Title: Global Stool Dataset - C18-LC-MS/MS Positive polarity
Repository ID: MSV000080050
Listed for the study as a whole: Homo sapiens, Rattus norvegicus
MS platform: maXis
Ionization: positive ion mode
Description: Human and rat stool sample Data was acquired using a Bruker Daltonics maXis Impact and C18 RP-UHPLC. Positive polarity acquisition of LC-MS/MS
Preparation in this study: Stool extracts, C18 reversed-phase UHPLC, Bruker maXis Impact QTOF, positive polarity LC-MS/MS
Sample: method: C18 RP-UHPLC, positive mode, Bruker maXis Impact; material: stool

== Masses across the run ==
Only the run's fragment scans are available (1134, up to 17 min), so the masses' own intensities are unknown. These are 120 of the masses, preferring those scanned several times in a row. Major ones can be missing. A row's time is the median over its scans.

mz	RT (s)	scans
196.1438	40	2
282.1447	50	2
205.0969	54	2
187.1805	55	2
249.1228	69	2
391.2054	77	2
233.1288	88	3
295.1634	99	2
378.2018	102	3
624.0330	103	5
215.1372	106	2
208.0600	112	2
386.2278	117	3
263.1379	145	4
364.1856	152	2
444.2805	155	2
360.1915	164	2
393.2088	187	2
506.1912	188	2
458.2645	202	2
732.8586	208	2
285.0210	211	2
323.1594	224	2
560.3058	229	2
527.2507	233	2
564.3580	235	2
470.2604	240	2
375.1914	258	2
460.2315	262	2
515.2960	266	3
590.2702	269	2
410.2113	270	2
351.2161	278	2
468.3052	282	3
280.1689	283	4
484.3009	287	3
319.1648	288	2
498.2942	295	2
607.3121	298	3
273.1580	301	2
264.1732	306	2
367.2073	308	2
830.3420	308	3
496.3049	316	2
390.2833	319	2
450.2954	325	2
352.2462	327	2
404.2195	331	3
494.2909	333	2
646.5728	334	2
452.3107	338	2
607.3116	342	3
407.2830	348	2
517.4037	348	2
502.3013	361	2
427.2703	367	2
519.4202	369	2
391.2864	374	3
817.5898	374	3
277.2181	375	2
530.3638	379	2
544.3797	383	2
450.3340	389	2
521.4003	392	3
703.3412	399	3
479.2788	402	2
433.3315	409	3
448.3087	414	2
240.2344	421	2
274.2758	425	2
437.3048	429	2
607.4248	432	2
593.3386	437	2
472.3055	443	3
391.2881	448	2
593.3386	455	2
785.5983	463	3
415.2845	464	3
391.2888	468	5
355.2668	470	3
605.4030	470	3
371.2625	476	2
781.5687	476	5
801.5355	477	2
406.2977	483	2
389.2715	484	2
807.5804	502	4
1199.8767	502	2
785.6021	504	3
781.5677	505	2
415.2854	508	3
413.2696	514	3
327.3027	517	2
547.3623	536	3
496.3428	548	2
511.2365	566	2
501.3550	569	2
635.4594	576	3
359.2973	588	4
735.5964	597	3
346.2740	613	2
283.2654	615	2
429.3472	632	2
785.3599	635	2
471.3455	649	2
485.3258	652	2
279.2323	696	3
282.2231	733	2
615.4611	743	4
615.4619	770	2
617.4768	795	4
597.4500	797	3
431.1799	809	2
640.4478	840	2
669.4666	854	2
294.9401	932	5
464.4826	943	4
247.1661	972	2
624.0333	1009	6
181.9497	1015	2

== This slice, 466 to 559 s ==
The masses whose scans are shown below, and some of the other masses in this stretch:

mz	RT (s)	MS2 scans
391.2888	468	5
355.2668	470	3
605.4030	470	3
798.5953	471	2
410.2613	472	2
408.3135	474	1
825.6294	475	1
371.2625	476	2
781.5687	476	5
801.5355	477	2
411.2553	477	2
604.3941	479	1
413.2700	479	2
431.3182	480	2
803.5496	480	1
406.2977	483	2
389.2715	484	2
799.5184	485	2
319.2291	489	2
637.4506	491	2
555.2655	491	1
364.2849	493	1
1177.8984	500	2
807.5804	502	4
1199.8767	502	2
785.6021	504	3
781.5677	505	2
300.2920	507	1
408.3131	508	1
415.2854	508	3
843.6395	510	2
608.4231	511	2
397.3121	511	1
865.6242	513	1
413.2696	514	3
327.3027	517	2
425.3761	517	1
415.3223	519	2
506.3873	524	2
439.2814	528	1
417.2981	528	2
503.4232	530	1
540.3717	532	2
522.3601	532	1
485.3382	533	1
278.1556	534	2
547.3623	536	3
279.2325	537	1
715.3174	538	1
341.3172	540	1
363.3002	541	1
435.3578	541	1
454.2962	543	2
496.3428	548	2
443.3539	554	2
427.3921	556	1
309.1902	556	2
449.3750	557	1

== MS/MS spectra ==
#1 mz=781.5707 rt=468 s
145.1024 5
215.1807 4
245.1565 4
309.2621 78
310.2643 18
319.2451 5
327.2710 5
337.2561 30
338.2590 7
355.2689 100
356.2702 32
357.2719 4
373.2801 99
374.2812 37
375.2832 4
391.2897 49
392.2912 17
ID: Composition C48H77O8+; not identified further. A better scan would help confirm this. Some main peaks are unassigned, so the spectrum may be mixed.

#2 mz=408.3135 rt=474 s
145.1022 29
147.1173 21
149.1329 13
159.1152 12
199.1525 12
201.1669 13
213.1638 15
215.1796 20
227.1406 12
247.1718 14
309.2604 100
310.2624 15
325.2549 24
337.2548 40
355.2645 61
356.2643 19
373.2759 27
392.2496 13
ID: Tentatively 12-Ketolithocholic acid, CC(CCC(=O)O)C1CCC2C3CCC4CC(O)CCC4(C)C3CC(=O)C12C (C24H38O4, [M+NH4]+). Confidence 0.55. Class: Steroids and steroid derivatives.
Ranked candidates for C24H38O4 [M+NH4]+:
- 12-Ketolithocholic acid, CC(CCC(=O)O)C1CCC2C3CCC4CC(O)CCC4(C)C3CC(=O)C12C: 0.55
- 7beta-Hydroxy-12-oxo-5beta-cholan-24-oic Acid, CC(CCC(=O)O)C1CCC2C3C(O)CC4CCCCC4(C)C3CC(=O)C12C: 0.07
- 3a,7k-chenodeoxy-cholic-acid, CC(CCC(=O)O)C1CCC2C3C(=O)CC4CC(O)CCC4(C)C3CCC12C: 0.06
- other: 0.32
Annotated peaks:
- 145.1022 = C11H13+
- 147.1173 = C11H15+
- 149.1329 = C11H17+
- 213.1638 = C16H21+
- 215.1796 = C16H23+
- 309.2604 = C23H33+
- 325.2549 = C23H33O+
- 337.2548 = C24H33O+
- 355.2645 = C24H35O2+ loss of 2 H2O + NH3
- 373.2759 = C24H37O3+ loss of H2O + NH3

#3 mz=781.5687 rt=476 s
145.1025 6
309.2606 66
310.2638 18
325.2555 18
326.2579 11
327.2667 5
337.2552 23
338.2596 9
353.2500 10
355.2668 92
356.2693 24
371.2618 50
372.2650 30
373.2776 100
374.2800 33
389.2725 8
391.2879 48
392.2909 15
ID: Comes out with scan 2, and the two masses fit one molecule, C24H38O4, as [M+NH4]+ there and [2M+H]+ here. So this ion is probably C48H77O8+.

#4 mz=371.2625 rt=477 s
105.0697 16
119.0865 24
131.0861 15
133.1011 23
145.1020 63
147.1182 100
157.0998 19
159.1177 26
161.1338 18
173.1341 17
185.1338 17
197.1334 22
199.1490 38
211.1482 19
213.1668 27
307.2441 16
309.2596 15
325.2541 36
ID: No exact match. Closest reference: 12-Ketolithocholic acid, CC(CCC(=O)O)C1CCC2C3CCC4CC(O)CCC4(C)C3CC(=O)C12C ([M+H-2H2O]+ 355.2632), shifted by +15.9949 (+O). Ion formula C24H35O3+. The formula is firmer than the structure.
Annotated peaks:
- 105.0697 = C8H9+
- 119.0865 = C9H11+
- 131.0861 = C10H11+
- 133.1011 = C10H13+
- 145.1020 = C11H13+
- 147.1182 = C11H15+
- 159.1177 = C12H15+
- 161.1338 = C12H17+
- 173.1341 = C13H17+
- 185.1338 = C14H17+
- 197.1334 = C15H17+
- 199.1490 = C15H19+
- 211.1482 = C16H19+
- 309.2596 = C23H33+ loss of CH2O3
- 325.2541 = C23H33O+ loss of CH2O2

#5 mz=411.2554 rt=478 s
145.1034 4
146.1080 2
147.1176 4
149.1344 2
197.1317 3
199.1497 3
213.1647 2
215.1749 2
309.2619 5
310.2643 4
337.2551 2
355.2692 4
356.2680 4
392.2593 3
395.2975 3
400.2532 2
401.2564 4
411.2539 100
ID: Ion formula probably C24H36NaO4+. A better scan would help confirm this.

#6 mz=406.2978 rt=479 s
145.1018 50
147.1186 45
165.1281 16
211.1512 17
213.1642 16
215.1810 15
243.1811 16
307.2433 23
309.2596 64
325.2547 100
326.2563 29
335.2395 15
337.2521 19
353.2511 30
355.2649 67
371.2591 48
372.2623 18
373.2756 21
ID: Likely formula C24H36O4 ([M+NH4]+, ion C24H40NO4+). Confidence 0.85.
Ranked candidates:
- 3,12-Diketocholanic acid, CC(CCC(=O)O)C1CCC2C3CCC4CC(=O)CCC4(C)C3CC(=O)C12C as [M+NH4]+: 0.49
- CC(CCC(N)=O)C1CCC2C3C(O)CC4CC(O)CCC4(C)C3CC(=O)C12C as [M+H]+: 0.04
- 7,12-Dioxo-5beta-cholan-24-oic acid, CC(CCC(=O)O)C1CCC2C3C(=O)CC4CCCCC4(C)C3CC(=O)C12C as [M+NH4]+: 0.03
- other: 0.44
Annotated peaks:
- 145.1018 = C11H13+
- 165.1281 = C11H17O+
- 213.1642 = C16H21+
- 215.1810 = C16H23+
- 307.2433 = C23H31+
- 309.2596 = C23H33+
- 325.2547 = C23H33O+
- 335.2395 = C24H31O+
- 371.2591 = C24H35O3+ loss of H2O + NH3

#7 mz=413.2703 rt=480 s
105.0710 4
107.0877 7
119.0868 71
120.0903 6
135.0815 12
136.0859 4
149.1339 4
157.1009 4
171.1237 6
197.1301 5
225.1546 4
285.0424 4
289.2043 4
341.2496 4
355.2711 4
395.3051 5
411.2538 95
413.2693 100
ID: Ion formula probably C24H38NaO4+. Another ion of the same compound would help confirm this.

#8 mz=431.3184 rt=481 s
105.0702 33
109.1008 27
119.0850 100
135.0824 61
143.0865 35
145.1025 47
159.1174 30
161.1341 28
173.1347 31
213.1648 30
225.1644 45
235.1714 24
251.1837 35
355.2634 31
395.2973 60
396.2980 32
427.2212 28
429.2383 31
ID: Composition C27H43O4+; not identified further.

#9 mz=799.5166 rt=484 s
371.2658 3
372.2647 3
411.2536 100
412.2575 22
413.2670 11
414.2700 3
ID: Elutes with scan 6, and the two masses fit one molecule, C24H36O4, as [M+NH4]+ there and [2M+Na]+ here. That would make the ion C48H72NaO8+.
Annotated peaks:
- 413.2670 = C24H38NaO4+

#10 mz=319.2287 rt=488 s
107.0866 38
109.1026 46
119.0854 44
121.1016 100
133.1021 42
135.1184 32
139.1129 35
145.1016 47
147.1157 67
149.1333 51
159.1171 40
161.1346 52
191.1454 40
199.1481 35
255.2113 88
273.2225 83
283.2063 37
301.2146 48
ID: Likely formula C20H30O3 ([M+H]+, ion C20H31O3+). Confidence 0.93.
Ranked candidates:
- Isosteviol, CC12CCC3C(CCC4C(C)(C(=O)O)CCCC34C)(CC1=O)C2 as [M+H]+: 0.23
- Steviol, C=C1CC23CCC4C(C)(C(=O)O)CCCC4(C)C2CCC1(O)C3 as [M+H]+: 0.12
- C=C1CCC2C(C)(C(=O)O)CCCC2(C)C1CCC(=CCO)CO as [M+H-H2O]+: 0.08
- other: 0.57
Annotated peaks:
- 107.0866 = C8H11+
- 109.1026 = C8H13+
- 119.0854 = C9H11+
- 121.1016 = C9H13+
- 133.1021 = C10H13+
- 139.1129 = C9H15O+
- 145.1016 = C11H13+
- 149.1333 = C11H17+
- 159.1171 = C12H15+
- 199.1481 = C15H19+
- 255.2113 = C19H27+ loss of CH2O2 + H2O
- 273.2225 = C19H29O+ loss of CH2O2
- 283.2063 = C20H27O+ loss of 2 H2O

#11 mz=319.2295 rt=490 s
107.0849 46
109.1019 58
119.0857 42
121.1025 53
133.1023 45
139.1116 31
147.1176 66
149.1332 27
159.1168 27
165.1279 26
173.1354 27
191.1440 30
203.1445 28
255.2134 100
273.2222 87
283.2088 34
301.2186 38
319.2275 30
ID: Likely formula C20H30O3 ([M+H]+, ion C20H31O3+). Confidence 0.94.
Ranked candidates:
- Isosteviol, CC12CCC3C(CCC4C(C)(C(=O)O)CCCC34C)(CC1=O)C2 as [M+H]+: 0.23
- Steviol, C=C1CC23CCC4C(C)(C(=O)O)CCCC4(C)C2CCC1(O)C3 as [M+H]+: 0.12
- C=C1CCC2C(C)(C(=O)O)CCCC2(C)C1CCC(=CCO)CO as [M+H-H2O]+: 0.08
- other: 0.57
Annotated peaks:
- 109.1019 = C8H13+
- 119.0857 = C9H11+
- 121.1025 = C9H13+
- 133.1023 = C10H13+
- 139.1116 = C9H15O+
- 147.1176 = C11H15+
- 149.1332 = C11H17+
- 159.1168 = C12H15+
- 165.1279 = C11H17O+
- 191.1440 = C13H19O+
- 203.1445 = C14H19O+
- 273.2222 = C19H29O+ loss of CH2O2
- 301.2186 = C20H29O2+ loss of H2O
- 319.2275 = C20H31O3+ precursor

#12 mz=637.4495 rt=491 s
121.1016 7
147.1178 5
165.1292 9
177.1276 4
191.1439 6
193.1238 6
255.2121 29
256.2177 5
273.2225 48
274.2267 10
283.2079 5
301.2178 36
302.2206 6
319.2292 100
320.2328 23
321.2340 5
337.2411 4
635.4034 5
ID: Comes out with scan 10, and the two masses fit one molecule, C20H30O3, as [M+H]+ there and [2M+H]+ here. That would make the ion C40H61O6+.
Annotated peaks:
- 121.1016 = C9H13+
- 147.1178 = C11H15+
- 177.1276 = C12H17O+
- 191.1439 = C13H19O+
- 193.1238 = C12H17O2+
- 255.2121 = C19H27+
- 273.2225 = C19H29O+
- 283.2079 = C20H27O+
- 301.2178 = C20H29O2+
- 319.2292 = C20H31O3+

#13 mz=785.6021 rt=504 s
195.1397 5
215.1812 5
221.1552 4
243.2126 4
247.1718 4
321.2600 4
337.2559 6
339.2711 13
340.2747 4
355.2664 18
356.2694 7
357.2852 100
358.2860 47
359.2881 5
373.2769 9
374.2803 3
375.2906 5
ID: Composition C48H81O8+; not identified further. Some main peaks are unassigned, so the spectrum may be mixed.

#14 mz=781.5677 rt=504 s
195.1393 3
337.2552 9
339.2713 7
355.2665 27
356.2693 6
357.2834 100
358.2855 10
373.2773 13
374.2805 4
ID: Composition C48H77O8+; not identified further. Some main peaks are unassigned, so the spectrum may be mixed.

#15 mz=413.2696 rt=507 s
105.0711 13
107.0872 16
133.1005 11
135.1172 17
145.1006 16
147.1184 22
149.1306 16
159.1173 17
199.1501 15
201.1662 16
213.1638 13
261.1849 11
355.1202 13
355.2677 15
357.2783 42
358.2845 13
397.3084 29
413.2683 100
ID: Likely formula C24H38O4 ([M+Na]+, ion C24H38NaO4+). A better scan would help confirm this. Confidence 0.90.
Annotated peaks:
- 105.0711 = C8H9+
- 135.1172 = C10H15+
- 147.1184 = C11H15+
- 159.1173 = C12H15+
- 213.1638 = C16H21+
- 413.2683 = C24H38NaO4+ precursor

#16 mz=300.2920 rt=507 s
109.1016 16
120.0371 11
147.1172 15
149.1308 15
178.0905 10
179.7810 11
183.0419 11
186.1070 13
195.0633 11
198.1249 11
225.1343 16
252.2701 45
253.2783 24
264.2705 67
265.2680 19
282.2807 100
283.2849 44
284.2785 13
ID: Composition C18H38NO2+; not identified further. Confidence 1.00.
Annotated peaks:
- 109.1016 = C8H13+
- 147.1172 = C11H15+
- 252.2701 = C17H34N+ loss of CH4O2
- 264.2705 = C18H34N+ loss of 2 H2O
- 282.2807 = C18H36NO+ loss of H2O

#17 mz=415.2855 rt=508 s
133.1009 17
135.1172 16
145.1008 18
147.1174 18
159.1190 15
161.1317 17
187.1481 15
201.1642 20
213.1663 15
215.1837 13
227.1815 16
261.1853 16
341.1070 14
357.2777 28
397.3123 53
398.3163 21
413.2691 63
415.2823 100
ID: Composition C24H40NaO4+; not identified further.

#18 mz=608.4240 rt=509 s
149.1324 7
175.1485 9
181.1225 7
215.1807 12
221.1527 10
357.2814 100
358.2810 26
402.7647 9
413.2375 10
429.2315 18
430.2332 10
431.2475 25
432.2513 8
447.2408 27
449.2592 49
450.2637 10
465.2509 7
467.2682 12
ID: By mass alone: 149.1324 C11H17+. No confident formula. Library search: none.

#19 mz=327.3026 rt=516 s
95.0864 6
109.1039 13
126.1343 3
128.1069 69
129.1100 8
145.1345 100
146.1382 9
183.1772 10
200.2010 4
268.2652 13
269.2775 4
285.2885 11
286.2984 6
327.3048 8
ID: Formula candidates: C19H39N2O2+, score 0.52. Top candidate: [M+H]+ of C19H38N2O2. Under C19H39N2O2+: assigned product ions: 268.2652 C17H34NO+, 145.1345 C7H17N2O+, 128.1069 C7H14NO+, 95.0864 C7H11+. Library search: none.

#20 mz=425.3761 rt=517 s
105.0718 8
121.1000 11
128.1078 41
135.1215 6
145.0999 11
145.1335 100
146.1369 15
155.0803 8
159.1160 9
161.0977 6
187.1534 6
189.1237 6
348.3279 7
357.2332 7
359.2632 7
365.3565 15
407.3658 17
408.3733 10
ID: Ion formula probably C25H49N2O3+. Confidence 0.89.
Annotated peaks:
- 128.1078 = C7H14NO+
- 145.1335 = C7H17N2O+
- 161.0977 = C11H13O+
- 189.1237 = C8H17N2O3+
- 348.3279 = C23H42NO+ loss of C2H7NO2
- 407.3658 = C25H47N2O2+ loss of H2O

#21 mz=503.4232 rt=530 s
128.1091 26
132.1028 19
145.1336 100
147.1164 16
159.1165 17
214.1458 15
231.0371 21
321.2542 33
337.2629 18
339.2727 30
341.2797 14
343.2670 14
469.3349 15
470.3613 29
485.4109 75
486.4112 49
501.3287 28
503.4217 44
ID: Ion formula probably C31H55N2O3+.

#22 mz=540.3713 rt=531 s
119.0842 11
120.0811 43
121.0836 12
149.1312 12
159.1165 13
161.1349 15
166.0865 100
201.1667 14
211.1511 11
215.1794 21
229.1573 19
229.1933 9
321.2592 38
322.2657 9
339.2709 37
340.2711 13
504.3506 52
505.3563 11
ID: Phe-DCA, C33H49NO5, [M+H]+, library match (level 2). SMILES CC(CCC(=O)NC(Cc1ccccc1)C(=O)O)C1CCC2C3CCC4CC(O)CCC4(C)C3CC(O)C12C Alternative with the same formula: Phe-HDCA (CC(CCC(=O)NC(Cc1ccccc1)C(=O)O)C1CCC2C3CC(O)C4CC(O)CCC4(C)C3CCC12C).
Annotated peaks:
- 120.0811 = C8H10N+
- 159.1165 = C12H15+
- 166.0865 = C9H12NO2+
- 215.1794 = C16H23+
- 321.2592 = C24H33+
- 339.2709 = C24H35O+
- 504.3506 = C33H46NO3+ loss of 2 H2O

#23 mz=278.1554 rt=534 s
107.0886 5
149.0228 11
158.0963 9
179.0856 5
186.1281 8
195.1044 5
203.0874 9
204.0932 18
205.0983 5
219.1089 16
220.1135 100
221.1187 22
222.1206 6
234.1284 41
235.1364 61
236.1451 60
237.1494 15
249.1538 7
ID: Likely formula C19H19NO ([M+H]+, ion C19H20NO+). Confidence 0.74.
Annotated peaks:
- 158.0963 = C11H12N+
- 179.0856 = C14H11+ loss of C5H9NO
- 186.1281 = C13H16N+ loss of C6H4O
- 203.0874 = C16H11+ loss of C3H9NO
- 204.0932 = C16H12+•
- 220.1135 = C16H14N+ loss of C3H6O
- 234.1284 = C17H16N+ loss of C2H4O
- 235.1364 = C17H17N+•
- 236.1451 = C17H18N+ loss of C2H2O

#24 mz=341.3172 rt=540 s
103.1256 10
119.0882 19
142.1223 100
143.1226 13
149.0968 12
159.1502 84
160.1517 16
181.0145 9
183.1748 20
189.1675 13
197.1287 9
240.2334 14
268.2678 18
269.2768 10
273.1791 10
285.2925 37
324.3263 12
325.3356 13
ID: By mass alone: 159.1502 C8H19N2O+. Formula candidates: C20H41N2O2+, score 0.18. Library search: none.

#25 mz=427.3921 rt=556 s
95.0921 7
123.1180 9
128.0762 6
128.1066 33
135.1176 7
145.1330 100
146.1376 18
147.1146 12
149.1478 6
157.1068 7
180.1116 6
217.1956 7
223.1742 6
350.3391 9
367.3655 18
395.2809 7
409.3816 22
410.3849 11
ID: Ion formula probably C25H51N2O3+.

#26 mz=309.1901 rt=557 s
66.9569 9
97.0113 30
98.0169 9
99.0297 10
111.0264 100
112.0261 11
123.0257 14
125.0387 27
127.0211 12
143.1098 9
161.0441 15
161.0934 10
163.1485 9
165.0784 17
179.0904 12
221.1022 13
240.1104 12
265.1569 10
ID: Ion formula probably C18H29O2S+. Confidence 0.79.
Annotated peaks:
- 97.0113 = C5H5S+
- 111.0264 = C6H7S+
- 127.0211 = C6H7OS+
- 163.1485 = C12H19+
- 179.0904 = C11H15S+

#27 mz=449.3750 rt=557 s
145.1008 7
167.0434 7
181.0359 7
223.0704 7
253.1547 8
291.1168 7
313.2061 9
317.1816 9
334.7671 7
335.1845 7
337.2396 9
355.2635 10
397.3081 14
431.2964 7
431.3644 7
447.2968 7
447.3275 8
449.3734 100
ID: Ion formula probably C25H50N2NaO3+. Another ion of the same compound would help confirm this.

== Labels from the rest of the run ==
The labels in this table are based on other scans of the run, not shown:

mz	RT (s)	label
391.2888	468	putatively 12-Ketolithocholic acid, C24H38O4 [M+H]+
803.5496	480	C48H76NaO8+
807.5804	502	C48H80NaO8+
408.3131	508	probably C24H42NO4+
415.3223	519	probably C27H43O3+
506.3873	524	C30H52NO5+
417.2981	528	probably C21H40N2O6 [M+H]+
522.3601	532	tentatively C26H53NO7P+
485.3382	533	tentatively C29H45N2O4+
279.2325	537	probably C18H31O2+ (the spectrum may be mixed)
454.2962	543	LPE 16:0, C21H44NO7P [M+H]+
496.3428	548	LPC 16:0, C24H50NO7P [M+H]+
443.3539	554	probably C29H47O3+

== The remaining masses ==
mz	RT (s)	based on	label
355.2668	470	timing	probably [M+H-2H2O]+ of the molecule that gives 391.2888 (putatively 12-Ketolithocholic acid)
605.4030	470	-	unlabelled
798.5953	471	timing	probably [2M+NH4]+ of the molecule that gives 391.2888 (putatively 12-Ketolithocholic acid)
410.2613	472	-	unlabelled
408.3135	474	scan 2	tentatively 12-Ketolithocholic acid, C24H38O4 [M+NH4]+
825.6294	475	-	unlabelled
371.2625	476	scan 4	C24H35O3+
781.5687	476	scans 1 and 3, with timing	probably [2M+H]+ of the molecule that gives 408.3135 (tentatively 12-Ketolithocholic acid)
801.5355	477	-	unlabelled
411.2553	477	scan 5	tentatively C24H36NaO4+
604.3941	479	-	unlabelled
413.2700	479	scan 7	tentatively C24H38NaO4+
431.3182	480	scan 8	probably C27H43O4+
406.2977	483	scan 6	probably C24H36O4 [M+NH4]+
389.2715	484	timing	probably [M+H]+ of the molecule that gives 406.2977 (C24H36O4)
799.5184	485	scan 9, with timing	probably [2M+Na]+ of the molecule that gives 406.2977 (C24H36O4)
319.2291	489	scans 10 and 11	probably C20H30O3 [M+H]+
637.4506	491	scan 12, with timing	probably [2M+H]+ of the molecule that gives 319.2291 (C20H30O3)
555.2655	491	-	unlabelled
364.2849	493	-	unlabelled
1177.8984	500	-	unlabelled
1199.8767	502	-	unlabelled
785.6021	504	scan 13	probably C48H81O8+ (the spectrum may be mixed)
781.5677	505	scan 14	probably C48H77O8+ (the spectrum may be mixed)
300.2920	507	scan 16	C18H38NO2+
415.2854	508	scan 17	probably C24H40NaO4+
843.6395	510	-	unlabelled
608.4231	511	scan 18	unlabelled
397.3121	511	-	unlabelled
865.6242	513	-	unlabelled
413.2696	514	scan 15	probably C24H38O4 [M+Na]+
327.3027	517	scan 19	unlabelled
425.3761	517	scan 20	tentatively C25H49N2O3+
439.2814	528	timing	probably [M+Na]+ of the molecule that gives 417.2981 (C21H40N2O6)
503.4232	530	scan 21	tentatively C31H55N2O3+
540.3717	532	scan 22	putatively Phe-DCA or an isomer, C33H49NO5 [M+H]+
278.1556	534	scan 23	probably C19H19NO [M+H]+
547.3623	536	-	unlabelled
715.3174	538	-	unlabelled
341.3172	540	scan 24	unlabelled
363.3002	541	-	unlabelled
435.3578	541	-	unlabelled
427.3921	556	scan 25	tentatively C25H51N2O3+
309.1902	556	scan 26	tentatively C18H29O2S+
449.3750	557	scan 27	tentatively C25H50N2NaO3+

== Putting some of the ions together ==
- At 468 s, 3 masses probably come from one molecule, putatively 12-Ketolithocholic acid (C24H38O4): 391.2888 [M+H]+, 355.2668 [M+H-2H2O]+ and 798.5953 [2M+NH4]+.
- At 474 s, 2 masses probably come from one molecule, tentatively 12-Ketolithocholic acid (C24H38O4): 408.3135 [M+NH4]+ and 781.5687 [2M+H]+.
- At 483 s, 3 masses probably come from one molecule, C24H36O4: 406.2977 [M+NH4]+, 389.2715 [M+H]+ and 799.5184 [2M+Na]+.
- At 489 s, 2 masses probably come from one molecule, C20H30O3: 319.2291 [M+H]+ and 637.4506 [2M+H]+.
- At 528 s, 2 masses probably come from one molecule, C21H40N2O6: 417.2981 [M+H]+ and 439.2814 [M+Na]+.